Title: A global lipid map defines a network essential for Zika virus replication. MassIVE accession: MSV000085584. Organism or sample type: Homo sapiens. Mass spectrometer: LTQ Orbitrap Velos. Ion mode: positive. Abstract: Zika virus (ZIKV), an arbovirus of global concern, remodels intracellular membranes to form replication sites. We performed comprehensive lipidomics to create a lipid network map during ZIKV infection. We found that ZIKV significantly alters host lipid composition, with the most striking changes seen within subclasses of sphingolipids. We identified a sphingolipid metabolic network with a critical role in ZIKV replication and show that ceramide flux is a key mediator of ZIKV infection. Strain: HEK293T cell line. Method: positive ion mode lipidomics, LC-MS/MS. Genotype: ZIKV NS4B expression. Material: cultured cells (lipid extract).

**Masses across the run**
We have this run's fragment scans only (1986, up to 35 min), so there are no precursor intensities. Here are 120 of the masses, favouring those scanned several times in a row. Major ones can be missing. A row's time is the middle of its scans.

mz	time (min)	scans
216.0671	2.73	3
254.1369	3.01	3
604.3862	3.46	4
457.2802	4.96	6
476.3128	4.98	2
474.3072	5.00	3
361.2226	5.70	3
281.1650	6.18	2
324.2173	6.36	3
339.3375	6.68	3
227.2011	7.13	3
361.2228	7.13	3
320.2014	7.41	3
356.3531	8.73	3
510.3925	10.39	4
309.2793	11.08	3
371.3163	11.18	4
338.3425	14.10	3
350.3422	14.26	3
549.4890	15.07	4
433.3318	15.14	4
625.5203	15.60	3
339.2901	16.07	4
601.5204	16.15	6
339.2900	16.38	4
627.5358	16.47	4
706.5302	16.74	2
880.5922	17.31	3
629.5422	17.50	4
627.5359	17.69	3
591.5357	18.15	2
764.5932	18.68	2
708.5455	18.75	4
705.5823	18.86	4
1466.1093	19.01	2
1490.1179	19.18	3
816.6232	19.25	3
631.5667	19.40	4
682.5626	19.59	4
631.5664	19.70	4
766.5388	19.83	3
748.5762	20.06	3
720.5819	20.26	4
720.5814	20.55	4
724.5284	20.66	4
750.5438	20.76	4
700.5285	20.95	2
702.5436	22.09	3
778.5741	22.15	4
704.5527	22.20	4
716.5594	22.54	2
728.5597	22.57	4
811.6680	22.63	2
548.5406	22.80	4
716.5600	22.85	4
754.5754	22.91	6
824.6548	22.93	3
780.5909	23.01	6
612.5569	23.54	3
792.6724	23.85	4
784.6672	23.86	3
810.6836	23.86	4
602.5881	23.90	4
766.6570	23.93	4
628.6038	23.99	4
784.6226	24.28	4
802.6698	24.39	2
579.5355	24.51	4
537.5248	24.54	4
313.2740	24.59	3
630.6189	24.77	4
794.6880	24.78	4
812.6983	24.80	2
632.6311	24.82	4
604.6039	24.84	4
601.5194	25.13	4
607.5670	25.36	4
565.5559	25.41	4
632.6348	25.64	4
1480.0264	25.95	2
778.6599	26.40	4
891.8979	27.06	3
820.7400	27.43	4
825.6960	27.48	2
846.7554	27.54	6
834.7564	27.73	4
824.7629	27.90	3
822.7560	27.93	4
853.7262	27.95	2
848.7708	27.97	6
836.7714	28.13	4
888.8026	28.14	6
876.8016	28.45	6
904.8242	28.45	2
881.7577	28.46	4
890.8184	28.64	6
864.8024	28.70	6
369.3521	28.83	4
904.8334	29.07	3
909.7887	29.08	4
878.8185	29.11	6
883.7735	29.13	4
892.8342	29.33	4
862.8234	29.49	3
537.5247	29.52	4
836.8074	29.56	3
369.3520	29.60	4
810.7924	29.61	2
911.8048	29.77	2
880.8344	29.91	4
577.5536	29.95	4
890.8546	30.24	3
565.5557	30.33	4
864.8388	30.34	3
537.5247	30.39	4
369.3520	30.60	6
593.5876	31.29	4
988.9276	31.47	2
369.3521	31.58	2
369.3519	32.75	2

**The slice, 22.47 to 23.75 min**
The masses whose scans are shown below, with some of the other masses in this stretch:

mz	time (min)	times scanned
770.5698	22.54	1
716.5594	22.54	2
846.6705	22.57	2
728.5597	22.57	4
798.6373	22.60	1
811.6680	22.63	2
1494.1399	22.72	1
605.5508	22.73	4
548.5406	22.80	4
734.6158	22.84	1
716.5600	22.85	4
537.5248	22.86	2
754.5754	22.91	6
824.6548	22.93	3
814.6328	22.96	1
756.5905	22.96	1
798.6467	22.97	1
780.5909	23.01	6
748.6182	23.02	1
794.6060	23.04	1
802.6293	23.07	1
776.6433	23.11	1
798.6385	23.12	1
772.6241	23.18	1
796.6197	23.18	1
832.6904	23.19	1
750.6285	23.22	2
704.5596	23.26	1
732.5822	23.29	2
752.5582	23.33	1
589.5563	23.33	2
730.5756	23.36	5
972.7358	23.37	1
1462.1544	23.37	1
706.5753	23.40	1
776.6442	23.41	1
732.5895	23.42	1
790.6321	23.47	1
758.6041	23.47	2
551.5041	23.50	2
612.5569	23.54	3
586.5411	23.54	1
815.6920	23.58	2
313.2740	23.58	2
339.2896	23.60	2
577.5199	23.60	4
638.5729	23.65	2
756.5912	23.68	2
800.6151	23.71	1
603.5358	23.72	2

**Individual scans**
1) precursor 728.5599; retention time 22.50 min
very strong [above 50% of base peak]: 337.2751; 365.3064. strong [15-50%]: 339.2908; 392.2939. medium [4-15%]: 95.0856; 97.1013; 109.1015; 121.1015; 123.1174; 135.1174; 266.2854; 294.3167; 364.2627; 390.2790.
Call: Ion C41H79NO7P+, likely [M+H]+ of C41H78NO7P; structure open. Class: Glycerophospholipids.
Fragment ions:
- 392.2939 C20H43NO4P+
- 365.3064 C23H41O3+
- 364.2627 C18H39NO4P+
- 339.2908 C21H39O3+
- 337.2751 C21H37O3+
- 294.3167 C20H40N+
- 266.2854 C18H36N+
- 135.1174 C10H15+
- 123.1174 C9H15+
- 121.1015 C9H13+
- 109.1015 C8H13+
- 97.1013 C7H13+
- 95.0856 C7H11+

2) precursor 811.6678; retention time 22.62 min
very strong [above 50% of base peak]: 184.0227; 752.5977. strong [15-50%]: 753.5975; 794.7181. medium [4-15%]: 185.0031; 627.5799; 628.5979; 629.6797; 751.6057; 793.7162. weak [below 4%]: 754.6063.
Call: Ion formula probably C45H93N2NaO6P+.

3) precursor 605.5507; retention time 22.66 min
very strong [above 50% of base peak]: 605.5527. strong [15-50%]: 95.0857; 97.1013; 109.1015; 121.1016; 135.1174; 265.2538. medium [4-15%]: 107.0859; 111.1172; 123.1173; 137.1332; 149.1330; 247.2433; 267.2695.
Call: Ion C39H73O4+, likely [M+H-H2O]+ of C39H74O5; structure open. Class: Glycerolipids.
Fragment ions:
- 605.5527 precursor
- 267.2695 C18H35O+
- 265.2538 C18H33O+
- 247.2433 C18H31+
- 149.1330 C11H17+
- 137.1332 C10H17+
- 135.1174 C10H15+
- 123.1173 C9H15+
- 121.1016 C9H13+
- 111.1172 C8H15+
- 109.1015 C8H13+
- 107.0859 C8H11+
- 97.1013 C7H13+
- 95.0857 C7H11+

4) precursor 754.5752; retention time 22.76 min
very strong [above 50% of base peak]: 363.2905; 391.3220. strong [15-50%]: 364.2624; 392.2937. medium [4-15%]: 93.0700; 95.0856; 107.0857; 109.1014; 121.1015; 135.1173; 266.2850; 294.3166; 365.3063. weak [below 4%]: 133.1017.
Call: The ion is C43H81NO7P+. Class: Glycerophospholipids.
Fragment ions:
- 392.2937 C20H43NO4P+
- 391.3220 C25H43O3+
- 365.3063 C23H41O3+
- 364.2624 C18H39NO4P+
- 363.2905 C23H39O3+
- 294.3166 C20H40N+
- 266.2850 C18H36N+
- 135.1173 C10H15+
- 121.1015 C9H13+
- 109.1014 C8H13+
- 107.0857 C8H11+
- 95.0856 C7H11+
- 93.0700 C7H9+

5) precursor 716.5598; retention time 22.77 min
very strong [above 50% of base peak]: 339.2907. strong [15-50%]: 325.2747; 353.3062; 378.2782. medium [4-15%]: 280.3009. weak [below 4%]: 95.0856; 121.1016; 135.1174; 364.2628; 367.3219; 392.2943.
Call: Ion C40H79NO7P+, likely [M+H]+ of C40H78NO7P; structure open. Class: Glycerophospholipids.
Fragment ions:
- 378.2782 C19H41NO4P+
- 353.3062 C22H41O3+
- 339.2907 C21H39O3+
- 325.2747 C20H37O3+
- 280.3009 C19H38N+

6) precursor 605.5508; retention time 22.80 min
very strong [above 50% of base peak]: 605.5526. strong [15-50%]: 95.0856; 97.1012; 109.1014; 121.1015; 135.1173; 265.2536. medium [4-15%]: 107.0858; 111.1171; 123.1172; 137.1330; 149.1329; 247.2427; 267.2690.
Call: Ion C39H73O4+, likely [M+H-H2O]+ of C39H74O5; structure open. Class: Glycerolipids.
Fragment ions:
- 605.5526 precursor
- 267.2690 C18H35O+
- 265.2536 C18H33O+
- 247.2427 C18H31+
- 149.1329 C11H17+
- 137.1330 C10H17+
- 135.1173 C10H15+
- 123.1172 C9H15+
- 121.1015 C9H13+
- 111.1171 C8H15+
- 109.1014 C8H13+
- 107.0858 C8H11+
- 97.1012 C7H13+
- 95.0856 C7H11+

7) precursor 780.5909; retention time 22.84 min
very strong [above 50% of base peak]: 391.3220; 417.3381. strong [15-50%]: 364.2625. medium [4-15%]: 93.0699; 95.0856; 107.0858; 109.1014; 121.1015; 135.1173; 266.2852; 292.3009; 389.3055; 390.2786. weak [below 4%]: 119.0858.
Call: The ion is C45H83NO7P+. Class: Glycerophospholipids.
Fragment ions:
- 417.3381 C27H45O3+
- 391.3220 C25H43O3+
- 390.2786 C20H41NO4P+
- 389.3055 C25H41O3+
- 364.2625 C18H39NO4P+
- 292.3009 C20H38N+
- 266.2852 C18H36N+
- 135.1173 C10H15+
- 121.1015 C9H13+
- 109.1014 C8H13+
- 107.0858 C8H11+
- 95.0856 C7H11+
- 93.0699 C7H9+

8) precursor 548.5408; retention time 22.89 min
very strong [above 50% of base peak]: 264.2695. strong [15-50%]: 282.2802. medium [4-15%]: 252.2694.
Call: Cer 18:1;O2/18:0, C36H71NO3, [M+H-H2O]+; ceramide by its class-specific fragments.
Fragment ions:
- 282.2802 C18H36NO+
- 264.2695 C18H34N+
- 252.2694 C17H34N+

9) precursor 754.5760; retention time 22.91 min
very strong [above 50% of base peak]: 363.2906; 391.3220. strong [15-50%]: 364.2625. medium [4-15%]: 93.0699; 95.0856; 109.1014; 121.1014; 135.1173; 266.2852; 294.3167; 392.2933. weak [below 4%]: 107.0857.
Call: The ion is C43H81NO7P+. Class: Glycerophospholipids.
Fragment ions:
- 392.2933 C20H43NO4P+
- 391.3220 C25H43O3+
- 364.2625 C18H39NO4P+
- 363.2906 C23H39O3+
- 294.3167 C20H40N+
- 266.2852 C18H36N+
- 135.1173 C10H15+
- 121.1014 C9H13+
- 109.1014 C8H13+
- 95.0856 C7H11+
- 93.0699 C7H9+

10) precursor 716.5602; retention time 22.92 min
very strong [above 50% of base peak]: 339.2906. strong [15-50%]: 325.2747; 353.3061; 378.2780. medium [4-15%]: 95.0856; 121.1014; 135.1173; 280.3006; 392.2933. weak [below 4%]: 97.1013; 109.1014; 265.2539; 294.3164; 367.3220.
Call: Ion C40H79NO7P+, likely [M+H]+ of C40H78NO7P; structure open. Class: Glycerophospholipids.
Fragment ions:
- 392.2933 C20H43NO4P+
- 378.2780 C19H41NO4P+
- 353.3061 C22H41O3+
- 339.2906 C21H39O3+
- 325.2747 C20H37O3+
- 280.3006 C19H38N+
- 135.1173 C10H15+
- 121.1014 C9H13+
- 95.0856 C7H11+

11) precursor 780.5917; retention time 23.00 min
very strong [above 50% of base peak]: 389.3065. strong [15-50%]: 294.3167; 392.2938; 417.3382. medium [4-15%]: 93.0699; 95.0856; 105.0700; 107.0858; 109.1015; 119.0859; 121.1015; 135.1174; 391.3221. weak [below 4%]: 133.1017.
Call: The ion is C45H83NO7P+. Class: Glycerophospholipids.
Fragment ions:
- 417.3382 C27H45O3+
- 392.2938 C20H43NO4P+
- 391.3221 C25H43O3+
- 389.3065 C25H41O3+
- 294.3167 C20H40N+
- 135.1174 C10H15+
- 121.1015 C9H13+
- 119.0859 C9H11+
- 109.1015 C8H13+
- 107.0858 C8H11+
- 105.0700 C8H9+
- 95.0856 C7H11+
- 93.0699 C7H9+

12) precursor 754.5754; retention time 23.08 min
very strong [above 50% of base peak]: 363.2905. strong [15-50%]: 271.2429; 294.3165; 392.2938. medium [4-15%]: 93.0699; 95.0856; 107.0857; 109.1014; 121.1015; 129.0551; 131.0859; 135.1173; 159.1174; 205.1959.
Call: The ion is C43H81NO7P+. Class: Glycerophospholipids.
Fragment ions:
- 392.2938 C20H43NO4P+
- 363.2905 C23H39O3+
- 294.3165 C20H40N+
- 271.2429 C20H31+
- 205.1959 C15H25+
- 159.1174 C12H15+
- 135.1173 C10H15+
- 131.0859 C10H11+
- 129.0551 C6H9O3+
- 121.1015 C9H13+
- 109.1014 C8H13+
- 107.0857 C8H11+
- 95.0856 C7H11+
- 93.0699 C7H9+

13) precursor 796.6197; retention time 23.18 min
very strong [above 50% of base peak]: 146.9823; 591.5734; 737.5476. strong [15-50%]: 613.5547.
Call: Ion formula probably C44H88NNaO7P+. Class: Glycerophospholipids.
Fragment ions:
- 737.5476 C41H79NaO7P+ (loss of C3H9N)
- 613.5547 C39H74NaO3+
- 591.5734 C39H75O3+
- 146.9823 C2H5NaO4P+

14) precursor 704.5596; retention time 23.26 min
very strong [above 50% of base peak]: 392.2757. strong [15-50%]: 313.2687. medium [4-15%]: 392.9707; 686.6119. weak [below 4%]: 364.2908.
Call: Ion formula probably C39H79NO7P+. This scan alone may not settle the call.

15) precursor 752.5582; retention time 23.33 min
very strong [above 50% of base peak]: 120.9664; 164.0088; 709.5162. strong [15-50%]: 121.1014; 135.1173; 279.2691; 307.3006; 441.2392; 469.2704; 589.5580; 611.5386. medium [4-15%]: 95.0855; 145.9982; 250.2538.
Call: Likely the lipid PE O-36:2 (C41H80NO7P, [M+Na]+). Another ion of the same compound would help confirm this.
Fragment ions:
- 709.5162 C39H75NaO7P+ (loss of C2H5N)
- 611.5386 C39H72NaO3+
- 589.5580 C39H73O3+
- 469.2704 C23H43NaO6P+
- 441.2392 C21H39NaO6P+
- 307.3006 C21H39O+
- 279.2691 C19H35O+
- 250.2538 C17H32N+
- 164.0088 C2H8NNaO4P+
- 145.9982 C2H6NNaO3P+
- 135.1173 C10H15+
- 121.1014 C9H13+
- 95.0855 C7H11+

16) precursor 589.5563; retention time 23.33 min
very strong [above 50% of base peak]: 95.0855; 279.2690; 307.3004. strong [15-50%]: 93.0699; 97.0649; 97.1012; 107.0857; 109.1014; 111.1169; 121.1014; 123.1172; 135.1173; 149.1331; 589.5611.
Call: The ion is C39H73O3+.
Fragment ions:
- 589.5611 precursor
- 307.3004 C21H39O+
- 279.2690 C19H35O+
- 149.1331 C11H17+
- 135.1173 C10H15+
- 123.1172 C9H15+
- 121.1014 C9H13+
- 111.1169 C8H15+
- 109.1014 C8H13+
- 107.0857 C8H11+
- 97.1012 C7H13+
- 97.0649 C6H9O+
- 95.0855 C7H11+
- 93.0699 C7H9+

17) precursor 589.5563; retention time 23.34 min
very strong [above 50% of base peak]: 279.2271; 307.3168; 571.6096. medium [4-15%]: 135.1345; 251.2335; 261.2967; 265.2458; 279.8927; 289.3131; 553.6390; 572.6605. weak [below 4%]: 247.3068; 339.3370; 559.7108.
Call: The ion is C39H73O3+. This scan alone may not settle the call. Much of the strong signal is not assigned to this ion.

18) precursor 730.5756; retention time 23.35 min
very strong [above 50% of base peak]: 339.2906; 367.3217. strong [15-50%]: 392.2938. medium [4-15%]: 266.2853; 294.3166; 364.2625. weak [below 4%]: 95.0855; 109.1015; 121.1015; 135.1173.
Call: Comes out with scan 15, and the two masses fit one molecule, C41H80NO7P, as [M+Na]+ there and [M+H]+ here. That would make the ion C41H81NO7P+.
Fragment ions:
- 392.2938 C20H43NO4P+
- 367.3217 C23H43O3+
- 364.2625 C18H39NO4P+
- 339.2906 C21H39O3+
- 294.3166 C20H40N+
- 266.2853 C18H36N+

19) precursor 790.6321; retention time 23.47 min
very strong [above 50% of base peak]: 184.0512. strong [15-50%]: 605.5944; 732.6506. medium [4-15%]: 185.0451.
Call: Ion formula probably C44H89NO8P+.

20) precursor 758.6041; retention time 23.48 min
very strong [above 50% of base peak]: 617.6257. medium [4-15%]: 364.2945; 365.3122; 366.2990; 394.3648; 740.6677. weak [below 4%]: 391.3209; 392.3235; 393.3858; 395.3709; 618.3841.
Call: Ion formula probably C43H85NO7P+. This scan alone may not settle the call.
Fragment ions:
- 617.6257 C42H81O2+

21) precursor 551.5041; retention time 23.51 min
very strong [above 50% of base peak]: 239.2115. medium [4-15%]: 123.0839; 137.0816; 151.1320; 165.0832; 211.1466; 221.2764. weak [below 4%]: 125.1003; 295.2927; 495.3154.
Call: The ion is C35H67O4+. This scan alone may not settle the call.

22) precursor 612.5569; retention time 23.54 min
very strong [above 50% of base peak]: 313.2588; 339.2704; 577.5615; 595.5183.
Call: The ion is C37H74NO5+. This scan alone may not settle the call.

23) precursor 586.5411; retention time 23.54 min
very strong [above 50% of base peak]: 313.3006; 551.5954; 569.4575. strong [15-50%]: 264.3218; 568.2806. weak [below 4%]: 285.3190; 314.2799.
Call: Ion formula probably C35H72NO5+. This scan alone may not settle the call. Much of the strong signal is not assigned to this ion.

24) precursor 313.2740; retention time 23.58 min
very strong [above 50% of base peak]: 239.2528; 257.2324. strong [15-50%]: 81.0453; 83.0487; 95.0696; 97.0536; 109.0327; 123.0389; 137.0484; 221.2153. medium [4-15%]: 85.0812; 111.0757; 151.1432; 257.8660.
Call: The ion is C19H37O3+. This scan alone may not settle the call. Much of the strong signal is not assigned to this ion.

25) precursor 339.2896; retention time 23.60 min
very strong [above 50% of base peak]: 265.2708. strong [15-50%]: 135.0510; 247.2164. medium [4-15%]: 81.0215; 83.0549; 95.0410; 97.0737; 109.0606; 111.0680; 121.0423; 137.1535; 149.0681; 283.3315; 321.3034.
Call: The ion is C21H39O3+. This scan alone may not settle the call. Much of the strong signal is not assigned to this ion.

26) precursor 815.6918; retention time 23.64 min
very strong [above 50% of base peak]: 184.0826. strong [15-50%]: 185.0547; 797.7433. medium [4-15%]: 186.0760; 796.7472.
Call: Ion formula probably C47H94N2O6P+. The selected precursor is its M+2 isotope peak.

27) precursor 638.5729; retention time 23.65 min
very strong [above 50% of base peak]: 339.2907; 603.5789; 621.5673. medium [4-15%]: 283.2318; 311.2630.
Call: Ion formula probably C39H76NO5+.

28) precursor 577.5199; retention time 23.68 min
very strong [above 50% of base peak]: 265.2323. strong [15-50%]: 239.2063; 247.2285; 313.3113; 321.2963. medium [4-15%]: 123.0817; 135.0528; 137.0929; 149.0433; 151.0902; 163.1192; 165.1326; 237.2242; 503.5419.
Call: Ion formula probably C37H69O4+. Much of the strong signal is not assigned to this ion.

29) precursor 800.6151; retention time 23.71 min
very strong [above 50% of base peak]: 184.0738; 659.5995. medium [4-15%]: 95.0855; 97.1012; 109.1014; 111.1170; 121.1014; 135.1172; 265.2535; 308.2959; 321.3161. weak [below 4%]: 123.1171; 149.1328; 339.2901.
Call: The ion is C45H87NO8P+. Class: Glycerophospholipids.
Fragment ions:
- 659.5995 C43H79O4+
- 321.3161 C22H41O+
- 308.2959 C20H38NO+
- 265.2535 C18H33O+
- 184.0738 C5H15NO4P+
- 135.1172 C10H15+
- 121.1014 C9H13+
- 111.1170 C8H15+
- 109.1014 C8H13+
- 97.1012 C7H13+
- 95.0855 C7H11+

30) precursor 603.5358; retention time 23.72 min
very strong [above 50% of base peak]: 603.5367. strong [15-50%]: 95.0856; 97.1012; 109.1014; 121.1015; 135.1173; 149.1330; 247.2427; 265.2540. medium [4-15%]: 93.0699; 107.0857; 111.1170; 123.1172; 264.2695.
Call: Ion C39H71O4+, likely [M+H-H2O]+ of C39H72O5; structure open. Class: Glycerolipids.
Fragment ions:
- 603.5367 precursor
- 265.2540 C18H33O+
- 247.2427 C18H31+
- 149.1330 C11H17+
- 135.1173 C10H15+
- 123.1172 C9H15+
- 121.1015 C9H13+
- 111.1170 C8H15+
- 109.1014 C8H13+
- 107.0857 C8H11+
- 97.1012 C7H13+
- 95.0856 C7H11+
- 93.0699 C7H9+

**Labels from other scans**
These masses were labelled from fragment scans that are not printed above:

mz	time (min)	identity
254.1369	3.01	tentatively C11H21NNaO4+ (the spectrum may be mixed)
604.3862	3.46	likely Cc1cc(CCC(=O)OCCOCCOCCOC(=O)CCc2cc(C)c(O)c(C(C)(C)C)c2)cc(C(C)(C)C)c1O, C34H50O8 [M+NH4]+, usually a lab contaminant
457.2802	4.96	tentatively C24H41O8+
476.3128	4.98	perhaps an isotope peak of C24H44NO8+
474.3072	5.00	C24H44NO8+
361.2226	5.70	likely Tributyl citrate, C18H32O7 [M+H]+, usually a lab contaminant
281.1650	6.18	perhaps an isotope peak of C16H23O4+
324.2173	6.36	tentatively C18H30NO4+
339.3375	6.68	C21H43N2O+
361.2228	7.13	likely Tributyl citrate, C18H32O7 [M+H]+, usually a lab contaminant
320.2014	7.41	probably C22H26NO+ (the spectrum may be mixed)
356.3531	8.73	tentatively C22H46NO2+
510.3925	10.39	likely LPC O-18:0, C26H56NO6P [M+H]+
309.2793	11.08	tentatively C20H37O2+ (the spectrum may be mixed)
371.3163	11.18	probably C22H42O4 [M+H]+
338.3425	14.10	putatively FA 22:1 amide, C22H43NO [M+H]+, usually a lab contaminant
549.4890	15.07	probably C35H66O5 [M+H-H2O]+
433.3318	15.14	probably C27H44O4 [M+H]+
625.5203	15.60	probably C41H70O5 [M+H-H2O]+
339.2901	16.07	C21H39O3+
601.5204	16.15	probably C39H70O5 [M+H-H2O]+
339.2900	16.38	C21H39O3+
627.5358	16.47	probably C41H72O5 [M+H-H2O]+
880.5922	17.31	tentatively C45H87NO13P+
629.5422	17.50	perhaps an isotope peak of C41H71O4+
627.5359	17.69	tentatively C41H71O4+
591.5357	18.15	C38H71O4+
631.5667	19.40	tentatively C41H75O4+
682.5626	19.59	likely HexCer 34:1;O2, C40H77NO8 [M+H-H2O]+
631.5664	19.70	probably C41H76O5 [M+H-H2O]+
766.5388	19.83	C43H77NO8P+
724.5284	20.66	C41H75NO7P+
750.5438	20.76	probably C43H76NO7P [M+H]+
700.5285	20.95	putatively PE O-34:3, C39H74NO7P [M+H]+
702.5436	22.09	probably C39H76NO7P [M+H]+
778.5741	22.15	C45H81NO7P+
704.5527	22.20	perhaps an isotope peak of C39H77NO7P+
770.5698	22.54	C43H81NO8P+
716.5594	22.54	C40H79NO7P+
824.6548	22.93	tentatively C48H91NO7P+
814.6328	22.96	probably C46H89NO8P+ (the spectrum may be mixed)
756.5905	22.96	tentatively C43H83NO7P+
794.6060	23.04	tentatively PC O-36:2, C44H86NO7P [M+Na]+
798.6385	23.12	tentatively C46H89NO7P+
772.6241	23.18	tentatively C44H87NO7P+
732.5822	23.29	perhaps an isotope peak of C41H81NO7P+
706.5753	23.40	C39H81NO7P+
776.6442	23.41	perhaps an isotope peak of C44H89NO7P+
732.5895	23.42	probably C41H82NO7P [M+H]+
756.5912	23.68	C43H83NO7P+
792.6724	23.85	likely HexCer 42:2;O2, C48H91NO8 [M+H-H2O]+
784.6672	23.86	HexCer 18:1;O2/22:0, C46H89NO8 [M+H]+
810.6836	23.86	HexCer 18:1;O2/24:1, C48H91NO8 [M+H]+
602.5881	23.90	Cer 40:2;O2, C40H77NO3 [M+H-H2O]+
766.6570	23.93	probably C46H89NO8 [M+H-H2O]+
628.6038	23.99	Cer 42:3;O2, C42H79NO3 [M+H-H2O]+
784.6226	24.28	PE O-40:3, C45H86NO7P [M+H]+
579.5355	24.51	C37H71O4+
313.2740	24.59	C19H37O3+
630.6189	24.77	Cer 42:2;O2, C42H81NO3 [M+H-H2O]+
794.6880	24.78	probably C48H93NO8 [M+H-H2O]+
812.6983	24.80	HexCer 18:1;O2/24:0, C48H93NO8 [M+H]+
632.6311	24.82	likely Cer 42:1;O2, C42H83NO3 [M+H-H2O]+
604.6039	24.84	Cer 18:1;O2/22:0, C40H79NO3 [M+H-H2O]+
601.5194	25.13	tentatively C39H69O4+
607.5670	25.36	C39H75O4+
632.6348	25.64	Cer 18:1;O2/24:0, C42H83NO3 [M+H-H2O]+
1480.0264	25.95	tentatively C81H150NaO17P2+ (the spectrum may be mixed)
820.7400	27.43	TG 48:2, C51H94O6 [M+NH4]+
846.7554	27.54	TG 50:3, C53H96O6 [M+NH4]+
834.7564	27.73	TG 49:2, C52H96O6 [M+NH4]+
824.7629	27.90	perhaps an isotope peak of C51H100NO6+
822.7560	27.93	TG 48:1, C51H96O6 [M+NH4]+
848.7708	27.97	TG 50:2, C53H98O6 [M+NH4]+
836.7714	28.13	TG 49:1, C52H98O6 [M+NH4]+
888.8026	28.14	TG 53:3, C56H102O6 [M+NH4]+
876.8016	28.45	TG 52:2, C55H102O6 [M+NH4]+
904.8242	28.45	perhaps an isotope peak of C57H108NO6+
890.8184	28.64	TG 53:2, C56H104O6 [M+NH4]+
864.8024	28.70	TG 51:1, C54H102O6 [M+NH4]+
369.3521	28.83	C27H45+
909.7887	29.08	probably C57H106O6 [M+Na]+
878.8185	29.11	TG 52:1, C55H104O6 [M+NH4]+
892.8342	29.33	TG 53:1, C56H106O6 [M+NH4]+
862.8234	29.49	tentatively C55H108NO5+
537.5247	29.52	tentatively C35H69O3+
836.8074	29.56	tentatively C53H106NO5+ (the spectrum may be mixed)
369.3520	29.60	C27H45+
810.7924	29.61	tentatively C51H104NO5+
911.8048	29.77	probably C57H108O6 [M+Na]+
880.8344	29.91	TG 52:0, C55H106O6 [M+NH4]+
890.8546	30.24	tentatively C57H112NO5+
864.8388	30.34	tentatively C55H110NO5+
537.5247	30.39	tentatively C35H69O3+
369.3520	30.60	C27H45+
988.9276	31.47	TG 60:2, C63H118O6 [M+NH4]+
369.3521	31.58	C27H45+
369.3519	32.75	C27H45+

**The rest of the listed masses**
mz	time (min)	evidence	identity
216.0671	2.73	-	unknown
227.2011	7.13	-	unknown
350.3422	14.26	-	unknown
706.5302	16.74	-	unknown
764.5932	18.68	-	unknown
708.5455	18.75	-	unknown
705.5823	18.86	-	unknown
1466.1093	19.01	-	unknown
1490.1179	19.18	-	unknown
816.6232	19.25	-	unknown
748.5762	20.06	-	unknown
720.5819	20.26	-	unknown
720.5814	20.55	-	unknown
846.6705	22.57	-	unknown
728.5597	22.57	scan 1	probably C41H78NO7P [M+H]+
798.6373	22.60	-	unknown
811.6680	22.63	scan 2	tentatively C45H93N2NaO6P+
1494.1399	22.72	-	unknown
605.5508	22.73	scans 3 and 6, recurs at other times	probably C39H74O5 [M+H-H2O]+ (perhaps background, or a peak's tail)
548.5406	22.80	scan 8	Cer 18:1;O2/18:0, C36H71NO3 [M+H-H2O]+
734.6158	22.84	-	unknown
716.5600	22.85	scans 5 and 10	probably C40H78NO7P [M+H]+
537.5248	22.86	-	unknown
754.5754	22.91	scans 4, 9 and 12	C43H81NO7P+
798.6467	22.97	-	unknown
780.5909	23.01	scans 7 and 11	C45H83NO7P+
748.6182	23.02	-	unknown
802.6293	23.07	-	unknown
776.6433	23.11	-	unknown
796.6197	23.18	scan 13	tentatively C44H88NNaO7P+
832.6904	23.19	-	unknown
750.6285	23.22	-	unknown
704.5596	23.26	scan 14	tentatively C39H79NO7P+
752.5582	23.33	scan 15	likely PE O-36:2, C41H80NO7P [M+Na]+
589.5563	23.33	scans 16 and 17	C39H73O3+
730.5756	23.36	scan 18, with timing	probably [M+H]+ of the molecule that gives 752.5582 (likely PE O-36:2)
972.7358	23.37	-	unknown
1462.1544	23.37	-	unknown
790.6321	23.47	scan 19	tentatively C44H89NO8P+
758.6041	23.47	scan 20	tentatively C43H85NO7P+
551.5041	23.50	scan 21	probably C35H67O4+
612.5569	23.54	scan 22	probably C37H74NO5+
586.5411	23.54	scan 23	tentatively C35H72NO5+ (the spectrum may be mixed)
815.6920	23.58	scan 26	perhaps an isotope peak of C47H94N2O6P+
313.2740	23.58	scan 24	probably C19H37O3+ (the spectrum may be mixed)
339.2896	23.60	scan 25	probably C21H39O3+ (the spectrum may be mixed)
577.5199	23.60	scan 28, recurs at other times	tentatively C37H69O4+ (the spectrum may be mixed) (perhaps background, or a peak's tail)
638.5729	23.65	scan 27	tentatively C39H76NO5+
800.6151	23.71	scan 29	C45H87NO8P+
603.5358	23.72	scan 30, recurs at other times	probably C39H72O5 [M+H-H2O]+ (perhaps background, or a peak's tail)
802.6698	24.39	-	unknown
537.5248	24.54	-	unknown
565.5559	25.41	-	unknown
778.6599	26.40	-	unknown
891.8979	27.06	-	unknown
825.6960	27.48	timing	probably [M+Na]+ of the molecule that gives 820.7400 (TG 48:2)
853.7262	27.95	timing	probably [M+Na]+ of the molecule that gives 848.7708 (TG 50:2)
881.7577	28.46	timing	probably [M+Na]+ of the molecule that gives 876.8016 (TG 52:2)
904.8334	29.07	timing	probably [M+NH4]+ of the molecule that gives 909.7887 (C57H106O6)
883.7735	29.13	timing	probably [M+Na]+ of the molecule that gives 878.8185 (TG 52:1)
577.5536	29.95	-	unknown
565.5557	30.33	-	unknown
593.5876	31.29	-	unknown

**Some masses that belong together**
- At 23.33 min, 2 masses probably come from one molecule, likely PE O-36:2 (C41H80NO7P): 752.5582 [M+Na]+ and 730.5756 [M+H]+.
- At 27.43 min, 2 masses probably come from one molecule, TG 48:2 (C51H94O6): 820.7400 [M+NH4]+ and 825.6960 [M+Na]+.
- At 27.97 min, 2 masses probably come from one molecule, TG 50:2 (C53H98O6): 848.7708 [M+NH4]+ and 853.7262 [M+Na]+.
- At 28.45 min, 2 masses probably come from one molecule, TG 52:2 (C55H102O6): 876.8016 [M+NH4]+ and 881.7577 [M+Na]+.
- At 29.08 min, 2 masses probably come from one molecule, C57H106O6: 909.7887 [M+Na]+ and 904.8334 [M+NH4]+.
- At 29.11 min, 2 masses probably come from one molecule, TG 52:1 (C55H104O6): 878.8185 [M+NH4]+ and 883.7735 [M+Na]+.